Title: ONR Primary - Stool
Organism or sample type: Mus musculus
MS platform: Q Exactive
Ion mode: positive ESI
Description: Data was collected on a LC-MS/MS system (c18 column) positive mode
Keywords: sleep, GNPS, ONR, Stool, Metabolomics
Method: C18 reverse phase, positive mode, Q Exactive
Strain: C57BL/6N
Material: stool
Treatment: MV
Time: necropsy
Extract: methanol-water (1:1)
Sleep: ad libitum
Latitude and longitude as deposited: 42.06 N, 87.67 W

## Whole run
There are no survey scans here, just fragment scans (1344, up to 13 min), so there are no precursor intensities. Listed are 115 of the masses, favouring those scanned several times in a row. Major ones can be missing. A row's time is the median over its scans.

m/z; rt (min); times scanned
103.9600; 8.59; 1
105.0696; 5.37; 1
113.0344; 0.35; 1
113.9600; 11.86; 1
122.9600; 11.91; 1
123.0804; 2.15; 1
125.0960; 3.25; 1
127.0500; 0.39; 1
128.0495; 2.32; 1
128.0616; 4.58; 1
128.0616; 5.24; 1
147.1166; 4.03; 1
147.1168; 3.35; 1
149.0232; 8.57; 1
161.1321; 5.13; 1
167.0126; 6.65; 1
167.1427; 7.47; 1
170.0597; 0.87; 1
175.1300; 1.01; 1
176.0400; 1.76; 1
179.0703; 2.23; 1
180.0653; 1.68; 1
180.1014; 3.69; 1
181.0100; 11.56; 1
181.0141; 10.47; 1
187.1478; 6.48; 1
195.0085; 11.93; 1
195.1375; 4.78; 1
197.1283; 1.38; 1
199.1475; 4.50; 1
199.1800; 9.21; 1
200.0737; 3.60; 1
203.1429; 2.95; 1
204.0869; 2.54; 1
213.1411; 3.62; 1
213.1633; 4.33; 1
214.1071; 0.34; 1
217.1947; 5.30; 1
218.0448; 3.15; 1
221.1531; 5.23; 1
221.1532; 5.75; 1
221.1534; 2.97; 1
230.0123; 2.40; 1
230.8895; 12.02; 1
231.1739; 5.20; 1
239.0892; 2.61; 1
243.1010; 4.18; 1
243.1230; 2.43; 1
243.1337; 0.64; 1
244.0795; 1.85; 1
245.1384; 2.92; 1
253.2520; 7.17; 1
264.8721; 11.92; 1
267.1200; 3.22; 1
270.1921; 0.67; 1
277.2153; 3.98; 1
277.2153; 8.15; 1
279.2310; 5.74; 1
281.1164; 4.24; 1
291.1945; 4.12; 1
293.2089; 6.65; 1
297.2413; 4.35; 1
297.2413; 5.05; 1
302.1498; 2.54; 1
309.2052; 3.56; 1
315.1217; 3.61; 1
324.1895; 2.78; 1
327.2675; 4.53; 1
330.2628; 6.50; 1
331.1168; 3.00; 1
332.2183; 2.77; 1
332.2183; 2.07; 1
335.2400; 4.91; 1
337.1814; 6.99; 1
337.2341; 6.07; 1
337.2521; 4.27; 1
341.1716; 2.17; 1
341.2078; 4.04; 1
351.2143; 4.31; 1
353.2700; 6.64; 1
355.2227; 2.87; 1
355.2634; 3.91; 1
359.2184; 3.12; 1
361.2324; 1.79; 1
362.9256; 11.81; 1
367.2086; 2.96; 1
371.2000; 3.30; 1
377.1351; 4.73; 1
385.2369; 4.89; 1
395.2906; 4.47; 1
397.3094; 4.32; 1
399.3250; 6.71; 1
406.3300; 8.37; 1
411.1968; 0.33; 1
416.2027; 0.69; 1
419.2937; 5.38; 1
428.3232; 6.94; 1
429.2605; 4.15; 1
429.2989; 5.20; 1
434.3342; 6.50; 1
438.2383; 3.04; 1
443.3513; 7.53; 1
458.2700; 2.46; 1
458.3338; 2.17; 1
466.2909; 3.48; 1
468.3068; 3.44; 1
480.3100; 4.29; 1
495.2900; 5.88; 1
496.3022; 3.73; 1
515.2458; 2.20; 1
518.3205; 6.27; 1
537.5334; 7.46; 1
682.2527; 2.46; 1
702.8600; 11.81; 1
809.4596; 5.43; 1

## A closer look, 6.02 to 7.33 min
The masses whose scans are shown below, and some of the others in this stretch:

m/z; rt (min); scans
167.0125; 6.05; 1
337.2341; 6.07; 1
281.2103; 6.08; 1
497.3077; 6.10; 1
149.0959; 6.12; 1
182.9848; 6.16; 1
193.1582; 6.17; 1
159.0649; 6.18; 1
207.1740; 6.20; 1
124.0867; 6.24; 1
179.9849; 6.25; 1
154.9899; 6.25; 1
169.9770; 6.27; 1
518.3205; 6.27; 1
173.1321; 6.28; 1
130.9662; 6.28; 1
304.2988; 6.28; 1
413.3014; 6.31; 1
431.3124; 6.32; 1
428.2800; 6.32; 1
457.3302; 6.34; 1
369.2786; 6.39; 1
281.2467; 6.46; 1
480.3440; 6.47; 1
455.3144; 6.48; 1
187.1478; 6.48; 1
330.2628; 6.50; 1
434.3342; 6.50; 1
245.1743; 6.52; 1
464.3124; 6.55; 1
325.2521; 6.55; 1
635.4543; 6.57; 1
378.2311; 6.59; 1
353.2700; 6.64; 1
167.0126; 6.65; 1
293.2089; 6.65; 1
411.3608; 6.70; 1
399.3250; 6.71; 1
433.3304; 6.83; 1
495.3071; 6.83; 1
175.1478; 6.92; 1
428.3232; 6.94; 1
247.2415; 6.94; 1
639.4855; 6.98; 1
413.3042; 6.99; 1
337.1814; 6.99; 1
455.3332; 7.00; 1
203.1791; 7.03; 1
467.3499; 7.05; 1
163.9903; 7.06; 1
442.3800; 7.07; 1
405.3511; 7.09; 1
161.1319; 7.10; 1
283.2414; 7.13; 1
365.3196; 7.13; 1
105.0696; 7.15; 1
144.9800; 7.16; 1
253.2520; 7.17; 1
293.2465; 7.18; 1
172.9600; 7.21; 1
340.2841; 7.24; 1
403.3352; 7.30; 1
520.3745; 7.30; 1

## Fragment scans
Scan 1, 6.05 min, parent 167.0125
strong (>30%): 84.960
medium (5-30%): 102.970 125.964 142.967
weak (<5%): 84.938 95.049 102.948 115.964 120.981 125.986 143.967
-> Reads as inorganic or metal-containing ion.

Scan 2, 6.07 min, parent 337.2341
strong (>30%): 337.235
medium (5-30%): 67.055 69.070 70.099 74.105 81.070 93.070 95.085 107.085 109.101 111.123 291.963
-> Tentative composition C18H34NaO4+.

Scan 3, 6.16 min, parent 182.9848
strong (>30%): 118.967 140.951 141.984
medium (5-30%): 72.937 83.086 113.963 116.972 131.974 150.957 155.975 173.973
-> Reads as inorganic or metal-containing ion.

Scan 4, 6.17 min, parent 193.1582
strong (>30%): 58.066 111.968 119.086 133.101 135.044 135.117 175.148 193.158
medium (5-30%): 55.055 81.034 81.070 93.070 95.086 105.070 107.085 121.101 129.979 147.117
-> Precursor loses H2O to 175.148, C2H6O to 147.117. Fragments: 175.148 C13H19+, 135.117 C10H15+, 133.101 C10H13+, 119.086 C9H11+. Ion C13H21O+, likely [M+H]+ of C13H20O; structure open.
Candidates for C13H20O [M+H]+, with the chance of each:
- Ionone, CC(=O)C=CC1C(C)=CCCC1(C)C 0.18
- none of these 0.82

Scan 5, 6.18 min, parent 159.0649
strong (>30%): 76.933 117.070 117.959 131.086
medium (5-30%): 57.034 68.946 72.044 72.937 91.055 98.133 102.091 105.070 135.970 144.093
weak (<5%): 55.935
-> Reads as inorganic or metal-containing ion. This scan alone may not settle the call.

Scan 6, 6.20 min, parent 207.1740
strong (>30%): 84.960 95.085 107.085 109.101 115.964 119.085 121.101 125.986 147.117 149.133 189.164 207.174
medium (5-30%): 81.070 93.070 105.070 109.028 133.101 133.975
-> Precursor loses H2O to 189.164. The ion is C14H23O+.

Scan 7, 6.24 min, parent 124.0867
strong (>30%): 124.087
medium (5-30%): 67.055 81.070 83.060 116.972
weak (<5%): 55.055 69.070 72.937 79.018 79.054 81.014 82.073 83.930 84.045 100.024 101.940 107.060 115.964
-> Precursor loses NH3 to 107.060. Ion C6H10N3+, likely [M+H]+ of C6H9N3; structure open.

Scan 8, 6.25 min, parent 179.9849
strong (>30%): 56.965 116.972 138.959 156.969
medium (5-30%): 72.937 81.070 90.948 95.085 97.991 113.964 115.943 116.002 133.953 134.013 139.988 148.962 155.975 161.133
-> Likely iron adduct ion: FeC5H6N3O+.

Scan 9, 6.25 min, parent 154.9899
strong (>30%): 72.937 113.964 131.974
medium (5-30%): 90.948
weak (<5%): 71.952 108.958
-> Reads as inorganic or metal-containing ion.

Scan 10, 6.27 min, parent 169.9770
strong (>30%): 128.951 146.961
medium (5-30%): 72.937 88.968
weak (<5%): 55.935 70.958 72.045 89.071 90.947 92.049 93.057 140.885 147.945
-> Reads as inorganic or metal-containing ion.

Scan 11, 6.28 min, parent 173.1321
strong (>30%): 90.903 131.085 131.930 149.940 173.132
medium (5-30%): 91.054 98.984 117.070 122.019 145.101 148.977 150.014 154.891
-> Precursor loses C2H4 to 145.101, C3H6 to 131.085. Fragments: 145.101 C11H13+, 131.085 C10H11+. Tentative composition C13H17+. Much of the strong signal is not assigned to this ion.

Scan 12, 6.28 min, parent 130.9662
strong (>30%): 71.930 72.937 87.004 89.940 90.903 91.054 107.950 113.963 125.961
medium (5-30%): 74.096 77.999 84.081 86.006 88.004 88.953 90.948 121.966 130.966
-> Reads as inorganic or metal-containing ion.

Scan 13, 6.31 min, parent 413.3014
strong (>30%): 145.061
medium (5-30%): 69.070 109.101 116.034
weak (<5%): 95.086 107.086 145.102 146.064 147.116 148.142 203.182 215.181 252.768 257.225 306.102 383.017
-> Ion C22H41N2O5+, likely [M+H]+ of C22H40N2O5; structure open. Likely class: Carboxylic acids and derivatives. This scan alone may not settle the call.

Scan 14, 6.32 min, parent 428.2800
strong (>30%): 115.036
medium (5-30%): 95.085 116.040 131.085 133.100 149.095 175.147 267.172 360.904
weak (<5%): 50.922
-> Small ions: 133.100 C10H13+, 131.085 C10H11+, 95.085 C7H11+.

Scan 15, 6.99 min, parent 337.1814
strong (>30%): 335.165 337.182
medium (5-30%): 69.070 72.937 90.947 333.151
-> Small ions: 69.070 C5H9+. Formula candidates: C19H29O3S+, score 0.21.

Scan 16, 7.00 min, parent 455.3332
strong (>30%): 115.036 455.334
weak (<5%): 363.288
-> Ion C24H48NaO6+, likely [M+Na]+ of C24H48O6; structure open.

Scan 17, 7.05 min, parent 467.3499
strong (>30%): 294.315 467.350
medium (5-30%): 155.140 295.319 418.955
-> Tentative composition C29H48NaO3+. Another ion of the same compound would help confirm this.

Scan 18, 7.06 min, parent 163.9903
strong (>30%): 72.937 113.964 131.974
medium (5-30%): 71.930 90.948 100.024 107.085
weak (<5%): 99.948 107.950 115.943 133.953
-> Reads as inorganic or metal-containing ion.

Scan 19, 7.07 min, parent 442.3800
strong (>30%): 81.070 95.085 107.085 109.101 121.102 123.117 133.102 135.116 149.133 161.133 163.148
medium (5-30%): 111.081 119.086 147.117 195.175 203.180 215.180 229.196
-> Small ions: 135.116 C10H15+, 109.101 C8H13+, 107.085 C8H11+, 95.085 C7H11+, 81.070 C6H9+. Formula candidates: C26H53NO2P+, score 0.26.

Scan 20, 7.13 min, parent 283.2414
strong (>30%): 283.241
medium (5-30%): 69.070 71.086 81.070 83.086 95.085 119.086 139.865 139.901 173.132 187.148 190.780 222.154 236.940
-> Peaks explained: 187.148 C14H19+, 173.132 C13H17+, 95.085 C7H11+, 83.086 C6H11+, 81.070 C6H9+, 71.086 C5H11+. Tentative composition C21H31+.
Candidates, with the chance of each:
- C=C1C=CC2(C)C(=C1)CCC1C2CCC2(C)C(C)CCC12 as [M+H]+ 0.12
- Allylestrenol, C=CCC1(O)CCC2C3CCC4=CCCCC4C3CCC21C as [M+H-H2O]+ 0.08
- none of these 0.80

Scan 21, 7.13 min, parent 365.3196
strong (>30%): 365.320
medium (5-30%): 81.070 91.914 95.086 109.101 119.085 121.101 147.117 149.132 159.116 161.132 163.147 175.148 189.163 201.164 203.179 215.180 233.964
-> Tentative composition C27H41+.
Candidates for C27H40 [M+H]+, with the chance of each:
- C=C(C)C=CC=C(C)C1=CCC2C3CCC4CCCCC4(C)C3CCC12C 0.10
- CCC=C=C(C)C1CCC2C3CC=C4CC=C(C)CCC4(C)C3CCC12C 0.03
- none of these 0.87

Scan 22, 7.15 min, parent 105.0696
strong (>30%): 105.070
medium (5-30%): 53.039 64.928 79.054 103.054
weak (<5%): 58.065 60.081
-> Fragment formulas: 79.054 C6H7+, 53.039 C4H5+. The ion is C8H9+.

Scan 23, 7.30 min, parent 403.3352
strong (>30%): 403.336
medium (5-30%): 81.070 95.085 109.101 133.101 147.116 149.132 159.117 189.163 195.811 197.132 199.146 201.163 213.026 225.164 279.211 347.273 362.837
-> Precursor loses C4H8 to 347.273. Tentative composition C30H43+.

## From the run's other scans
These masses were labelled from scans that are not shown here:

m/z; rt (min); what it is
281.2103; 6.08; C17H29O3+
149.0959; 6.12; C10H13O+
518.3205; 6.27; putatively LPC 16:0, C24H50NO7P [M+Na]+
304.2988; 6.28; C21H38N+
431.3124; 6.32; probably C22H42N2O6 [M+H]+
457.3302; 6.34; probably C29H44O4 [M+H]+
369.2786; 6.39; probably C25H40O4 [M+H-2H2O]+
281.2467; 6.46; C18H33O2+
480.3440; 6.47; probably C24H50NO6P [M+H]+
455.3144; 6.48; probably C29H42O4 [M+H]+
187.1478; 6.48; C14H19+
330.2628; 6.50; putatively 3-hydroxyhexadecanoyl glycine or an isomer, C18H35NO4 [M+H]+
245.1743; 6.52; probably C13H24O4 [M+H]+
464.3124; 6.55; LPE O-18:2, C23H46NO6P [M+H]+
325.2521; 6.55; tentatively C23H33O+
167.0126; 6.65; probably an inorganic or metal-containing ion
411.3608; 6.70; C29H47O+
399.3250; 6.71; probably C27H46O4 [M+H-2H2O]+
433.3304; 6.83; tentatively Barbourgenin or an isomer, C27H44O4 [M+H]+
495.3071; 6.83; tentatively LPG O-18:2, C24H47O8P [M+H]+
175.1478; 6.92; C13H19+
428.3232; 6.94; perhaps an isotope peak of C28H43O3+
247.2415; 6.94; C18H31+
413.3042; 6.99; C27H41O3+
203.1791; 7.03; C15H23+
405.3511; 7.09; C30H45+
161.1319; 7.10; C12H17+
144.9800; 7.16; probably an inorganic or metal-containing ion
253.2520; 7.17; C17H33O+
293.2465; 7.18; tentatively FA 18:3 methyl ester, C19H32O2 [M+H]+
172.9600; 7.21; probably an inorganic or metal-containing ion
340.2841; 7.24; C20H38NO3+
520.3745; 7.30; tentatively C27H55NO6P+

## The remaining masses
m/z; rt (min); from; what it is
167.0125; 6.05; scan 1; probably an inorganic or metal-containing ion
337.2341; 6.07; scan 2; tentatively C18H34NaO4+
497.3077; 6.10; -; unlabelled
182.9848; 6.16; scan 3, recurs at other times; probably an inorganic or metal-containing ion (perhaps background, or a peak's tail)
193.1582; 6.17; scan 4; probably C13H20O [M+H]+
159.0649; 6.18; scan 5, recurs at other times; probably an inorganic or metal-containing ion (perhaps background, or a peak's tail)
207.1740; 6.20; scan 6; C14H23O+
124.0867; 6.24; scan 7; probably C6H9N3 [M+H]+
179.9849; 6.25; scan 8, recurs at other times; probably an iron adduct ion (perhaps background, or a peak's tail)
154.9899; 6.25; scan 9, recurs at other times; probably an inorganic or metal-containing ion (perhaps background, or a peak's tail)
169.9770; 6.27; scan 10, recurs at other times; probably an inorganic or metal-containing ion (perhaps background, or a peak's tail)
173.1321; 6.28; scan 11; tentatively C13H17+ (the spectrum may be mixed)
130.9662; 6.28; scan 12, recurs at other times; probably an inorganic or metal-containing ion (perhaps background, or a peak's tail)
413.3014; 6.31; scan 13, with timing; probably [M+H-H2O]+ of the molecule that gives 431.3124 (C22H42N2O6)
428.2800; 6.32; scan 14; unlabelled
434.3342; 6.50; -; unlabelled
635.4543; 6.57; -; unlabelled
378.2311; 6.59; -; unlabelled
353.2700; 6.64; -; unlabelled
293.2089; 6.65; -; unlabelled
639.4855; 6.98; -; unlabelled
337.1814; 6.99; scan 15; unlabelled
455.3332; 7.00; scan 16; probably C24H48O6 [M+Na]+
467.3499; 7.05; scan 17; tentatively C29H48NaO3+
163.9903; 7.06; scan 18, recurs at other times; probably an inorganic or metal-containing ion (perhaps background, or a peak's tail)
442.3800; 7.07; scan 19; unlabelled
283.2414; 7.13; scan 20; tentatively C21H31+
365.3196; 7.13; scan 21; tentatively C27H41+
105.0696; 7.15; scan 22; probably C8H9+
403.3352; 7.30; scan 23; tentatively C30H43+

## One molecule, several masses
- At 6.32 min, 2 masses probably come from one molecule, C22H42N2O6: 431.3124 [M+H]+ and 413.3014 [M+H-H2O]+.